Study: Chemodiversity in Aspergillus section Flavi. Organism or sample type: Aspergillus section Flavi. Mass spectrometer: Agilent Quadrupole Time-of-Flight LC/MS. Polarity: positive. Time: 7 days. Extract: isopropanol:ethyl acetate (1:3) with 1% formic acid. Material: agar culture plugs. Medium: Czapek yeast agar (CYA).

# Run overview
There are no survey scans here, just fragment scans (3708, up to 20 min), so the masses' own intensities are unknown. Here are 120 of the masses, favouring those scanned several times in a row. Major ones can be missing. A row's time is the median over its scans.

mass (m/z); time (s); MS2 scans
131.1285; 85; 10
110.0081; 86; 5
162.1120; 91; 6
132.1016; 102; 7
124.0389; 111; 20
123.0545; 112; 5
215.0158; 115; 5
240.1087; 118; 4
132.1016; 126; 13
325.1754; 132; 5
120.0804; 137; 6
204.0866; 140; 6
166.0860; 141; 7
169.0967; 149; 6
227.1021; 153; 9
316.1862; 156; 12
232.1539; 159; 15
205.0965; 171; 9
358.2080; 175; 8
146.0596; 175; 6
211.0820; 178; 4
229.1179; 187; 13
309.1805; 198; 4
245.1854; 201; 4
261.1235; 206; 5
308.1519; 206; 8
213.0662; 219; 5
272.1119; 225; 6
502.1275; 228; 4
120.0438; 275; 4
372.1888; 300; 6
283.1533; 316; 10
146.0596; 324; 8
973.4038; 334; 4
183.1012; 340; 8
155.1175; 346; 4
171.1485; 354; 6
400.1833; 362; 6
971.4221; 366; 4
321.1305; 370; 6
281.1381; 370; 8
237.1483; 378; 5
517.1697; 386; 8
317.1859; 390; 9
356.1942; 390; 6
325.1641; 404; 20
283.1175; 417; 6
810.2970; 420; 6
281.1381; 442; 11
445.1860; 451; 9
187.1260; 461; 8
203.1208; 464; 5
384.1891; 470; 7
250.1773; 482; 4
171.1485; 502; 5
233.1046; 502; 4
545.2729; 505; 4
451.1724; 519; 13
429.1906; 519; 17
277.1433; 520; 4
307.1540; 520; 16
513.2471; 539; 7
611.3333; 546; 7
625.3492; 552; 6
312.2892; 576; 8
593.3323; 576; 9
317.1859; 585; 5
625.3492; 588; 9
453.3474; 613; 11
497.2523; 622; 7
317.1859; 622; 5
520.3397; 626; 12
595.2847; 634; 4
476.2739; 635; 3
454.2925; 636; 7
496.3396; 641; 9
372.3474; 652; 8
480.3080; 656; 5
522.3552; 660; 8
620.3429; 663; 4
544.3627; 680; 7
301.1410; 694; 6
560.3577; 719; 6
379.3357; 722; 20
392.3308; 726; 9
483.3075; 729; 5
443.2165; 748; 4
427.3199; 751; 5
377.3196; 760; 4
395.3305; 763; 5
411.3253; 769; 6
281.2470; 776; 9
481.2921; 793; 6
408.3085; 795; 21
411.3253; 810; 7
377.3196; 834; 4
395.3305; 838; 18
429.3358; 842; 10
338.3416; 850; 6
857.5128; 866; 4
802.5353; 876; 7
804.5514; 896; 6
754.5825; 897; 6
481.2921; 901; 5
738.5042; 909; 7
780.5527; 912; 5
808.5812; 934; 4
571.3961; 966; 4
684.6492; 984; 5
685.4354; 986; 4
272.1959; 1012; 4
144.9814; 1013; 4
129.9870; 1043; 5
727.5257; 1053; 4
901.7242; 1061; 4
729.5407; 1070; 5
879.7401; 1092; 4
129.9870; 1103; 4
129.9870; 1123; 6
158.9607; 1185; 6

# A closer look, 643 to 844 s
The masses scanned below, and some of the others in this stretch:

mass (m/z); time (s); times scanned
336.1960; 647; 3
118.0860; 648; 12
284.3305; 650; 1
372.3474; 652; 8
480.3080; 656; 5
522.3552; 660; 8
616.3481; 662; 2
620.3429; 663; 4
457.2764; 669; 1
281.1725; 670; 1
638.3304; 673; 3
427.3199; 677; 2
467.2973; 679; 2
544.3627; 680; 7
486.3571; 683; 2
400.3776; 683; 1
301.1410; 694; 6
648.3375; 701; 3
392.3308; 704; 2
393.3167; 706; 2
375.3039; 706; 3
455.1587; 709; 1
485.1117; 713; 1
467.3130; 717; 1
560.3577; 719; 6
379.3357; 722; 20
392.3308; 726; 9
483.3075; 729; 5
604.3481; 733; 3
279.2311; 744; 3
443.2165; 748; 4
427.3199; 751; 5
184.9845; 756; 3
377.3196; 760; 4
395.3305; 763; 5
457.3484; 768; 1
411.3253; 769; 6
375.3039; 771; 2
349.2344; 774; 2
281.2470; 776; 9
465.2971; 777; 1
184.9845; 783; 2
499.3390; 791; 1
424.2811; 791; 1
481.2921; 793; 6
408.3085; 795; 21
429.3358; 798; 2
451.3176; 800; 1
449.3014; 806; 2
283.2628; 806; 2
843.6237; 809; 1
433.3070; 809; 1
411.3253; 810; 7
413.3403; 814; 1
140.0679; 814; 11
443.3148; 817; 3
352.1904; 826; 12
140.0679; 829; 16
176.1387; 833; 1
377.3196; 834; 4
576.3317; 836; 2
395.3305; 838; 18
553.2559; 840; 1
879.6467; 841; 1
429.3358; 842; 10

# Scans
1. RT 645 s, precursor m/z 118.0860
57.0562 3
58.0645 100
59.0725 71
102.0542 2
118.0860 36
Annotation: The ion is C5H12NO2+. Class: Carboxylic acids and derivatives.
Annotated peaks:
58.0645 = C3H8N+
118.0860 = precursor

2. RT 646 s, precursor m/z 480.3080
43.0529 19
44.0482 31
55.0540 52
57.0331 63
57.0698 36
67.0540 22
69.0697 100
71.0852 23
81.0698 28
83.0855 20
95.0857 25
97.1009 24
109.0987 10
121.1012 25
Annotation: The ion is C23H47NO7P+. Class: Glycerophospholipids.
Annotated peaks:
55.0540 = C4H7+
57.0331 = C3H5O+
57.0698 = C4H9+
67.0540 = C5H7+
69.0697 = C5H9+
71.0852 = C5H11+
81.0698 = C6H9+
83.0855 = C6H11+
95.0857 = C7H11+
97.1009 = C7H13+
121.1012 = C9H13+

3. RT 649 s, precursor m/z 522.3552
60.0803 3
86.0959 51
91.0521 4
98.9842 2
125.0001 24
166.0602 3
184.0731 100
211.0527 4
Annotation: The ion is C26H53NO7P+. Class: Glycerophospholipids.
Annotated peaks:
86.0959 = C5H12N+
125.0001 = C2H6O4P+
184.0731 = C5H15NO4P+

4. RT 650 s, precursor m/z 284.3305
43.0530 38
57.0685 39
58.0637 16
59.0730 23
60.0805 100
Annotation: The ion is C19H42N+. Class: Organonitrogen compounds.
Annotated peaks:
60.0805 = C3H10N+

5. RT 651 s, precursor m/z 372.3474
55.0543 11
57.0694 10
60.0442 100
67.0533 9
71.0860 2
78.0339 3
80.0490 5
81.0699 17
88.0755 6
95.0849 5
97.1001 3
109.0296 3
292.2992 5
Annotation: Likely formula C22H45NO3 ([M+H]+, ion C22H46NO3+).
Annotated peaks:
55.0543 = C4H7+
57.0694 = C4H9+
60.0442 = C2H6NO+
67.0533 = C5H7+
80.0490 = C5H6N+
81.0699 = C6H9+
88.0755 = C4H10NO+
95.0849 = C7H11+
292.2992 = C20H38N+

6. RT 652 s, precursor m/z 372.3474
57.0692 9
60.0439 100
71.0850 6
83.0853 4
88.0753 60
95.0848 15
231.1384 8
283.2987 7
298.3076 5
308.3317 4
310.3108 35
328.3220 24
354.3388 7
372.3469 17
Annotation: Best ion formula, uncertain: C22H46NO3+.
Annotated peaks:
57.0692 = C4H9+
60.0439 = C2H6NO+
71.0850 = C5H11+
83.0853 = C6H11+
88.0753 = C4H10NO+
95.0848 = C7H11+
283.2987 = C19H39O+
308.3317 = C21H42N+
310.3108 = C20H40NO+
328.3220 = C20H42NO2+
372.3469 = precursor

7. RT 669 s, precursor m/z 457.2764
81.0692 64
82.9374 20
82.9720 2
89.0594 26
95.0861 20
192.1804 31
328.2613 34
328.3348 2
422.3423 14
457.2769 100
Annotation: Low-mass fragments fit 95.0861 C7H11+, 89.0594 C4H9O2+, 81.0692 C6H9+.

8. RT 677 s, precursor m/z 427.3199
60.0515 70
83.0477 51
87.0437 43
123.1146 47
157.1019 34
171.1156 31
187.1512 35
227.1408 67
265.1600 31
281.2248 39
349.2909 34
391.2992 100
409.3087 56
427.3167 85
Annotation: Neutral losses: H2O to 409.3087, 2 H2O to 391.2992. Low-mass fragments fit 171.1156 C13H15+, 87.0437 C4H7O2+.

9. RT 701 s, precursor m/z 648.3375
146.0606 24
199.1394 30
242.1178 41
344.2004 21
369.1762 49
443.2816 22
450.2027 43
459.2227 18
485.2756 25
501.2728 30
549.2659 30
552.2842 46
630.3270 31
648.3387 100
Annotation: Best ion formula, uncertain: C35H46N5O7+.
Annotated peaks:
146.0606 = C9H8NO+
242.1178 = C15H16NO2+
344.2004 = C24H26NO+
369.1762 = C16H25N4O6+
459.2227 = C23H31N4O6+
485.2756 = C26H37N4O5+
501.2728 = C31H37N2O4+
552.2842 = C34H38N3O4+
630.3270 = C35H44N5O6+
648.3387 = precursor

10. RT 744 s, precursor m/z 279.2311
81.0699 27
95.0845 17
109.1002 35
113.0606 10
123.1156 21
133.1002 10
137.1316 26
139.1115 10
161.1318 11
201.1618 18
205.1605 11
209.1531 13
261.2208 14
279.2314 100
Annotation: The ion is C18H31O2+.
Annotated peaks:
81.0699 = C6H9+
95.0845 = C7H11+
109.1002 = C8H13+
123.1156 = C9H15+
133.1002 = C10H13+
137.1316 = C10H17+
139.1115 = C9H15O+
161.1318 = C12H17+
209.1531 = C13H21O2+
261.2208 = C18H29O+
279.2314 = precursor

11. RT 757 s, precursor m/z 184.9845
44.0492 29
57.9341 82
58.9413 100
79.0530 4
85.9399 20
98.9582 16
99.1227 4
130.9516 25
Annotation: Likely inorganic or metal-containing ion.

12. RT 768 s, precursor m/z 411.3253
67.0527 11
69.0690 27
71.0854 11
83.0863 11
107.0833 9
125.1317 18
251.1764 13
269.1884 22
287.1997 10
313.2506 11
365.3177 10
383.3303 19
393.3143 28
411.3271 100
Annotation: The ion is C28H43O2+.
Annotated peaks:
69.0690 = C5H9+
71.0854 = C5H11+
83.0863 = C6H11+
125.1317 = C9H17+
269.1884 = C19H25O+
287.1997 = C19H27O2+
313.2506 = C22H33O+
365.3177 = C27H41+
383.3303 = C27H43O+
393.3143 = C28H41O+
411.3271 = precursor

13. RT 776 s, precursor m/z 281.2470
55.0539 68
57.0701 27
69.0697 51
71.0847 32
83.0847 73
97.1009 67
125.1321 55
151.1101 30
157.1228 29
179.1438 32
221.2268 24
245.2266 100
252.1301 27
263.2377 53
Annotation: The ion is C18H33O2+. Class: Fatty Acyls.
Annotated peaks:
55.0539 = C4H7+
57.0701 = C4H9+
69.0697 = C5H9+
71.0847 = C5H11+
83.0847 = C6H11+
97.1009 = C7H13+
125.1321 = C9H17+
157.1228 = C9H17O2+
221.2268 = C16H29+
245.2266 = C18H29+
263.2377 = C18H31O+

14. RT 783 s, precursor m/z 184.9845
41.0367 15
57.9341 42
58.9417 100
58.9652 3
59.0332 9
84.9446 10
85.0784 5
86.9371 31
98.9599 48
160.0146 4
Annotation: Likely inorganic or metal-containing ion.

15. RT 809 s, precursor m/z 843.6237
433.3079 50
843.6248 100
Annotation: Likely formula C28H42O2 ([2M+Na]+, ion C56H84NaO4+). Class: Steroids and steroid derivatives. Another ion of the same compound would help confirm this.

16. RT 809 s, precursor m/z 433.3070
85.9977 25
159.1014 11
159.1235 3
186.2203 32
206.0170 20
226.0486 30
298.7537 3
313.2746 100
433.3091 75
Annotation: Appears at about the same time as scan 15, and the two masses fit one molecule, C28H42O2, as [2M+Na]+ there and [M+Na]+ here. So this ion is probably C28H42NaO2+.

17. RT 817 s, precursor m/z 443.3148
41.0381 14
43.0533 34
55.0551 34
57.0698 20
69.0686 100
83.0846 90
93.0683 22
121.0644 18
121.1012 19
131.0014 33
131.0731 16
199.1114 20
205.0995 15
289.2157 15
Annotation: Best ion formula, uncertain: C28H43O4+.
Annotated peaks:
41.0381 = C3H5+
43.0533 = C3H7+
57.0698 = C4H9+
83.0846 = C6H11+
121.0644 = C8H9O+
121.1012 = C9H13+
199.1114 = C14H15O+
289.2157 = C19H29O2+

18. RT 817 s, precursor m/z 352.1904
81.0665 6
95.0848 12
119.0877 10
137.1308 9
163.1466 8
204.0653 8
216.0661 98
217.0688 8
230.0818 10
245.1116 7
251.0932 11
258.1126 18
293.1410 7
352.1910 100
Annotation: Best ion formula, uncertain: C22H26NO3+.
Annotated peaks:
95.0848 = C7H11+
204.0653 = C11H10NO3+
216.0661 = C12H10NO3+
230.0818 = C13H12NO3+
251.0932 = C16H13NO2+•
258.1126 = C15H16NO3+
352.1910 = precursor

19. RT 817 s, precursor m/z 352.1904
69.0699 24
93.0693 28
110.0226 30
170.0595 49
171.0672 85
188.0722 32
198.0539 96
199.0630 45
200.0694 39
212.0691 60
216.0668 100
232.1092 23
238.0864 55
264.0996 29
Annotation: Best ion formula, uncertain: C22H26NO3+. A better scan would help confirm this.
Annotated peaks:
69.0699 = C5H9+
93.0693 = C7H9+
110.0226 = C5H4NO2+
170.0595 = C11H8NO+
171.0672 = C11H9NO+•
198.0539 = C12H8NO2+
199.0630 = C12H9NO2+•
200.0694 = C12H10NO2+
212.0691 = C13H10NO2+
232.1092 = C14H16O3+•
238.0864 = C15H12NO2+

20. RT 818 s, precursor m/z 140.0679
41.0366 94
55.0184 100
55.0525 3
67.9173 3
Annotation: Likely formula C5H11NO2 ([M+Na]+, ion C5H11NNaO2+). A better scan would help confirm this.
Annotated peaks:
55.0184 = C3H3O+
Structure candidates for C5H11NO2 [M+Na]+, most likely first:
0.25 Isovaline, CCC(C)(N)C(=O)O
0.03 CNC(C)(C)C(=O)O
0.03 VALINE, CC(C)C(N)C(=O)O
0.69 something else

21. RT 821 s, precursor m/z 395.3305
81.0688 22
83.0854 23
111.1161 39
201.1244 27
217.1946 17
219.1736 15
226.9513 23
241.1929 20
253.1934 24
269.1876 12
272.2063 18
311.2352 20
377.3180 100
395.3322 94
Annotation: Best ion formula, uncertain: C28H43O+.
Annotated peaks:
81.0688 = C6H9+
83.0854 = C6H11+
111.1161 = C8H15+
217.1946 = C16H25+
219.1736 = C15H23O+
253.1934 = C19H25+
311.2352 = C22H31O+
377.3180 = C28H41+
395.3322 = precursor
Structure candidates for C28H42O [M+H]+, most likely first:
0.22 dehydroergosterol, CC(C)C(C)C=CC(C)C1CCC2C3=CC=C4CC(O)CCC4(C)C3=CCC21C
0.17 24-methylcholesta-5,7,14,22-tetraen-3beta-ol, CC(C)C(C)C=CC(C)C1CC=C2C3=CC=C4CC(O)CCC4(C)C3CCC21C
0.05 CC(C)=CCCC(C)=CCCc1ccccc1CCC=C(C)CCC1OC1(C)C
0.56 something else

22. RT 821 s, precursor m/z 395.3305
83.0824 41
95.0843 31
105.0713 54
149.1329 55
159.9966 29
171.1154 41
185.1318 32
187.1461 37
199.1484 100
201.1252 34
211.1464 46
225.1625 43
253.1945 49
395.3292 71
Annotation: Best ion formula, uncertain: C28H43O+.
Annotated peaks:
95.0843 = C7H11+
149.1329 = C11H17+
185.1318 = C14H17+
199.1484 = C15H19+
211.1464 = C16H19+
225.1625 = C17H21+
253.1945 = C19H25+
395.3292 = precursor
Structure candidates for C28H42O [M+H]+, most likely first:
0.13 CC(C)=C(C)C=CC(C)C1CCC2C3=CC=C4CC(O)CCC4(C)C3CCC21C
0.08 C=C1CCC(O)CC1=CC=C1CCCC2(C)C1CCC2C(C)C=CC(=C)C(C)C
0.07 C=C(C=CC(C)C1CCC2C3=CC=C4CCCC(O)C4(C)C3CCC21C)C(C)C
0.07 CC(C=CC(C)C1CCC2C3=CC=C4CCCCC4(C)C3CCC21C)=C(C)CO
0.06 CC(C)=C(C)C=CC(C)C1CCC2C3=CC=C4CCC(O)CC4(C)C3CCC21C
0.59 something else

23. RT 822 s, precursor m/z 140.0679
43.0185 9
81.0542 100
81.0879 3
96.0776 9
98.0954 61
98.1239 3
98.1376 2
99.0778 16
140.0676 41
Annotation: Likely formula C5H11NO2 ([M+Na]+, ion C5H11NNaO2+). A better scan would help confirm this.
Annotated peaks:
43.0185 = C2H3O+
96.0776 = C4H11NNa+
140.0676 = precursor
Structure candidates for C5H11NO2 [M+Na]+, most likely first:
0.29 Amyl nitrite, CCCCCON=O
0.03 2-methylpropyl carbamate, CC(C)COC(N)=O
0.68 something else

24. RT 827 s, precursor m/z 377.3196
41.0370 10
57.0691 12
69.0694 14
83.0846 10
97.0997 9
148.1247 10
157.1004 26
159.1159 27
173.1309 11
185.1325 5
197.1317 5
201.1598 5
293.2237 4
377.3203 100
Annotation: The ion is C28H41+. Class: Steroids and steroid derivatives. A better scan would help confirm this.
Annotated peaks:
57.0691 = C4H9+
69.0694 = C5H9+
83.0846 = C6H11+
148.1247 = C11H16+•
157.1004 = C12H13+
159.1159 = C12H15+
185.1325 = C14H17+
197.1317 = C15H17+
377.3203 = precursor

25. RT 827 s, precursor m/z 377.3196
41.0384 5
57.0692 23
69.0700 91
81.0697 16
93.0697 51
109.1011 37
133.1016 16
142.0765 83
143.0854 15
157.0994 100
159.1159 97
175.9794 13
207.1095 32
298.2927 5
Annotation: The ion is C28H41+.
Annotated peaks:
41.0384 = C3H5+
57.0692 = C4H9+
69.0700 = C5H9+
81.0697 = C6H9+
93.0697 = C7H9+
109.1011 = C8H13+
133.1016 = C10H13+
142.0765 = C11H10+•
143.0854 = C11H11+
159.1159 = C12H15+

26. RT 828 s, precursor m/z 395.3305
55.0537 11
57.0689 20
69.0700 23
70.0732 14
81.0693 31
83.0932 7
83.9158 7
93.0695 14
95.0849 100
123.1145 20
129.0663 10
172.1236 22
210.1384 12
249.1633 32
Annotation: Best ion formula, uncertain: C28H43O+. A better scan would help confirm this.
Annotated peaks:
55.0537 = C4H7+
57.0689 = C4H9+
69.0700 = C5H9+
81.0693 = C6H9+
93.0695 = C7H9+
95.0849 = C7H11+
172.1236 = C13H16+•

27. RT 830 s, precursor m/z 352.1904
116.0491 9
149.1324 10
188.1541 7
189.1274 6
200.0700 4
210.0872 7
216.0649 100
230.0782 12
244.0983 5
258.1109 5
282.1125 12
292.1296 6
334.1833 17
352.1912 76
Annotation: The ion is C22H26NO3+. A better scan would help confirm this.
Annotated peaks:
116.0491 = C8H6N+
149.1324 = C11H17+
189.1274 = C13H17O+
200.0700 = C12H10NO2+
216.0649 = C12H10NO3+
258.1109 = C15H16NO3+
282.1125 = C17H16NO3+
352.1912 = precursor

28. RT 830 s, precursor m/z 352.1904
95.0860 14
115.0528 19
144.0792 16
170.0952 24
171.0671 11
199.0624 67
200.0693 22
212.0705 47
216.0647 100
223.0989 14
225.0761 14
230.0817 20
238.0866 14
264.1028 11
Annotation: Best ion formula, uncertain: C22H26NO3+.
Annotated peaks:
95.0860 = C7H11+
170.0952 = C12H12N+
171.0671 = C11H9NO+•
199.0624 = C12H9NO2+•
200.0693 = C12H10NO2+
212.0705 = C13H10NO2+
216.0647 = C12H10NO3+
223.0989 = C15H13NO+•
230.0817 = C13H12NO3+
238.0866 = C15H12NO2+
264.1028 = C17H14NO2+

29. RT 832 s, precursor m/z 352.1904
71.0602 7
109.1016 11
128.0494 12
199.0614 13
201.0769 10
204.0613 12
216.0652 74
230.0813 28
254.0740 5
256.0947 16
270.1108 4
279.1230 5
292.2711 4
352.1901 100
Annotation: Best ion formula, uncertain: C22H26NO3+.
Annotated peaks:
109.1016 = C8H13+
128.0494 = C9H6N+
199.0614 = C12H9NO2+•
201.0769 = C12H11NO2+•
216.0652 = C12H10NO3+
230.0813 = C13H12NO3+
270.1108 = C16H16NO3+
352.1901 = precursor

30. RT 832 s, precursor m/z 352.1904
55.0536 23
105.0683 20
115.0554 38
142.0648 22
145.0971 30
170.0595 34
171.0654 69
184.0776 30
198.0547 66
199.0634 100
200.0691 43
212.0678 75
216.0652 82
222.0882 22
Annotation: Best ion formula, uncertain: C22H26NO3+.
Annotated peaks:
55.0536 = C4H7+
142.0648 = C10H8N+
170.0595 = C11H8NO+
198.0547 = C12H8NO2+
199.0634 = C12H9NO2+•
216.0652 = C12H10NO3+

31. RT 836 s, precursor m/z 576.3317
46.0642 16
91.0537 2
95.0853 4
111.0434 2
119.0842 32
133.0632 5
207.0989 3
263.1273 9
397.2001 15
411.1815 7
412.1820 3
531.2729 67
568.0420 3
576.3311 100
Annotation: Neutral losses: C2H7N to 531.2729. Low-mass fragments fit 95.0853 C7H11+, 46.0642 C2H8N+.

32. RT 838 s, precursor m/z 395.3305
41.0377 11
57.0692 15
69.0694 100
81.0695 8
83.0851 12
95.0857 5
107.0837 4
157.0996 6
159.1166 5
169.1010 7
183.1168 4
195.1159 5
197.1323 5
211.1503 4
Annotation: Likely formula C28H42O ([M+H]+, ion C28H43O+).
Annotated peaks:
41.0377 = C3H5+
57.0692 = C4H9+
69.0694 = C5H9+
81.0695 = C6H9+
83.0851 = C6H11+
95.0857 = C7H11+
159.1166 = C12H15+
169.1010 = C13H13+
183.1168 = C14H15+
195.1159 = C15H15+
197.1323 = C15H17+

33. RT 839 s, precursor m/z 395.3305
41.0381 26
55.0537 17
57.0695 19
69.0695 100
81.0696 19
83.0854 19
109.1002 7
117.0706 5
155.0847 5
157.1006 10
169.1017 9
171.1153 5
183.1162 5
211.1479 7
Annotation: Likely formula C28H42O ([M+H]+, ion C28H43O+).
Annotated peaks:
41.0381 = C3H5+
55.0537 = C4H7+
57.0695 = C4H9+
69.0695 = C5H9+
81.0696 = C6H9+
83.0854 = C6H11+
109.1002 = C8H13+
117.0706 = C9H9+
155.0847 = C12H11+
157.1006 = C12H13+
169.1017 = C13H13+
183.1162 = C14H15+
211.1479 = C16H19+

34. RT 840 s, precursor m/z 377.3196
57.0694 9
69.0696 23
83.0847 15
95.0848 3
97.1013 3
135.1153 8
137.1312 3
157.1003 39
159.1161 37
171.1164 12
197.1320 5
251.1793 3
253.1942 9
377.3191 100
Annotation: Elutes with scan 32, and together they fit one molecule, C28H42O, as [M+H]+ there and [M+H-H2O]+ here. So this ion is probably C28H41+.
Annotated peaks:
57.0694 = C4H9+
69.0696 = C5H9+
83.0847 = C6H11+
95.0848 = C7H11+
97.1013 = C7H13+
137.1312 = C10H17+
157.1003 = C12H13+
159.1161 = C12H15+
171.1164 = C13H15+
197.1320 = C15H17+
251.1793 = C19H23+
253.1942 = C19H25+
377.3191 = precursor
Structure candidates for C28H44O2 [M+H-2H2O]+, most likely first:
0.06 CC1=C(C=CC2=CCCC3(C)C2CCC3C(C)C=CC(C)C(C)C)CC(O)CC1O
0.05 CC(C)C(C)C=CC(C)C1CCC2C3=C(CCC21C)C1(C)CCC(O)CC1(O)C=C3 (in silico)
0.89 something else

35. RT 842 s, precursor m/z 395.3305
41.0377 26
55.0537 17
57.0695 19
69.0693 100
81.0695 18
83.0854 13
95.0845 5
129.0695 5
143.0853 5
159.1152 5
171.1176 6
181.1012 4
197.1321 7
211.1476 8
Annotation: Likely formula C28H42O ([M+H]+, ion C28H43O+).
Annotated peaks:
41.0377 = C3H5+
55.0537 = C4H7+
57.0695 = C4H9+
69.0693 = C5H9+
81.0695 = C6H9+
83.0854 = C6H11+
95.0845 = C7H11+
129.0695 = C10H9+
143.0853 = C11H11+
181.1012 = C14H13+
197.1321 = C15H17+
211.1476 = C16H19+

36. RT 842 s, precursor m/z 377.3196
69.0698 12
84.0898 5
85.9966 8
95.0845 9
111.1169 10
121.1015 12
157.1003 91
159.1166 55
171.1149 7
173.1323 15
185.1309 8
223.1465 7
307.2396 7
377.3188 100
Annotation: Elutes with scan 32, and together they fit one molecule, C28H42O, as [M+H]+ there and [M+H-H2O]+ here. So this ion is probably C28H41+.
Annotated peaks:
69.0698 = C5H9+
95.0845 = C7H11+
111.1169 = C8H15+
121.1015 = C9H13+
157.1003 = C12H13+
159.1166 = C12H15+
173.1323 = C13H17+
223.1465 = C17H19+
307.2396 = C23H31+
377.3188 = precursor

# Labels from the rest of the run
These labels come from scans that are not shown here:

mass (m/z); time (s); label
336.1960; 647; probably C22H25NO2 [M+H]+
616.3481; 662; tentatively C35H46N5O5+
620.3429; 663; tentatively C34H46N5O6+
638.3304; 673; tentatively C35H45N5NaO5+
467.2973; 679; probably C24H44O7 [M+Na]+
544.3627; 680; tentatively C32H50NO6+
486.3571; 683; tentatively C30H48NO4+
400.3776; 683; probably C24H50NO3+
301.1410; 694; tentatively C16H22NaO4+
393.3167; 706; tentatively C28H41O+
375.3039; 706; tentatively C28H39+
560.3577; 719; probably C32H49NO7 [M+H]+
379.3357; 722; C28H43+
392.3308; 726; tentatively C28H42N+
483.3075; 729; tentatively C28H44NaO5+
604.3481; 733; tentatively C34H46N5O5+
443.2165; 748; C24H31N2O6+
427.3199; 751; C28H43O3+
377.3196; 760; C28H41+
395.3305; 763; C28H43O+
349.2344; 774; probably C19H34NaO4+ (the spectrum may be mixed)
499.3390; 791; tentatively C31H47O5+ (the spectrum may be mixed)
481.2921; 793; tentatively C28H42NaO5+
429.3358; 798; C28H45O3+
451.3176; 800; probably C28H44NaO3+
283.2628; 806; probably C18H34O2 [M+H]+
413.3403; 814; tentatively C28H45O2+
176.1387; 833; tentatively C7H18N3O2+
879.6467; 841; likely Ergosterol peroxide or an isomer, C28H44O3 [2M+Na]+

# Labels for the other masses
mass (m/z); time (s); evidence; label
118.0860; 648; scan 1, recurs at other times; C5H12NO2+ (perhaps background, or a peak's tail)
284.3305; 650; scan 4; C19H42N+
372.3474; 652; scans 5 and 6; probably C22H45NO3 [M+H]+
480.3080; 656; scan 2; C23H47NO7P+
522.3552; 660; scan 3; C26H53NO7P+
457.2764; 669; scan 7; not assigned
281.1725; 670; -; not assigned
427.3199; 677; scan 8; not assigned
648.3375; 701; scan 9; tentatively C35H46N5O7+
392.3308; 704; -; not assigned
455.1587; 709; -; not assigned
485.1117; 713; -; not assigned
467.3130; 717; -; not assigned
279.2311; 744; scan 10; C18H31O2+
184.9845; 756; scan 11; probably an inorganic or metal-containing ion
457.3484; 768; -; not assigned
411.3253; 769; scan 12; C28H43O2+
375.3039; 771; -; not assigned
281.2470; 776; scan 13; C18H33O2+
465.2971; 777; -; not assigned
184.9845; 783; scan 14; probably an inorganic or metal-containing ion
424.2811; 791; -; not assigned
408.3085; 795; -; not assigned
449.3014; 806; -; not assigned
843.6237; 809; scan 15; probably C28H42O2 [2M+Na]+
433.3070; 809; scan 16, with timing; probably [M+Na]+ of the molecule that gives 843.6237 (C28H42O2)
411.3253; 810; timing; probably [M+H]+ of the molecule that gives 843.6237 (C28H42O2)
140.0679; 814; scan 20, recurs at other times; probably C5H11NO2 [M+Na]+ (perhaps background, or a peak's tail)
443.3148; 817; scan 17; tentatively C28H43O4+
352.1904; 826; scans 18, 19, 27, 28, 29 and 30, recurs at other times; tentatively C22H26NO3+ (perhaps background, or a peak's tail)
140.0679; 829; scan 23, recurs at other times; probably C5H11NO2 [M+Na]+ (perhaps background, or a peak's tail)
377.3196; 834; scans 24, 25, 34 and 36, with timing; probably [M+H-H2O]+ of the molecule that gives 395.3305 (C28H42O)
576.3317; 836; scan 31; not assigned
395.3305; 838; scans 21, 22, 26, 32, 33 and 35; probably C28H42O [M+H]+
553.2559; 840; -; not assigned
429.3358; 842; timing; probably [M+H]+ of the molecule that gives 879.6467 (likely Ergosterol peroxide or an isomer)

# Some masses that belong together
- At 809 s, 3 masses probably come from one molecule, C28H42O2: 843.6237 [2M+Na]+, 411.3253 [M+H]+ and 433.3070 [M+Na]+.
- At 838 s, 2 masses probably come from one molecule, C28H42O: 395.3305 [M+H]+ and 377.3196 [M+H-H2O]+.
- At 841 s, 2 masses probably come from one molecule, likely Ergosterol peroxide or an isomer (C28H44O3): 879.6467 [2M+Na]+ and 429.3358 [M+H]+.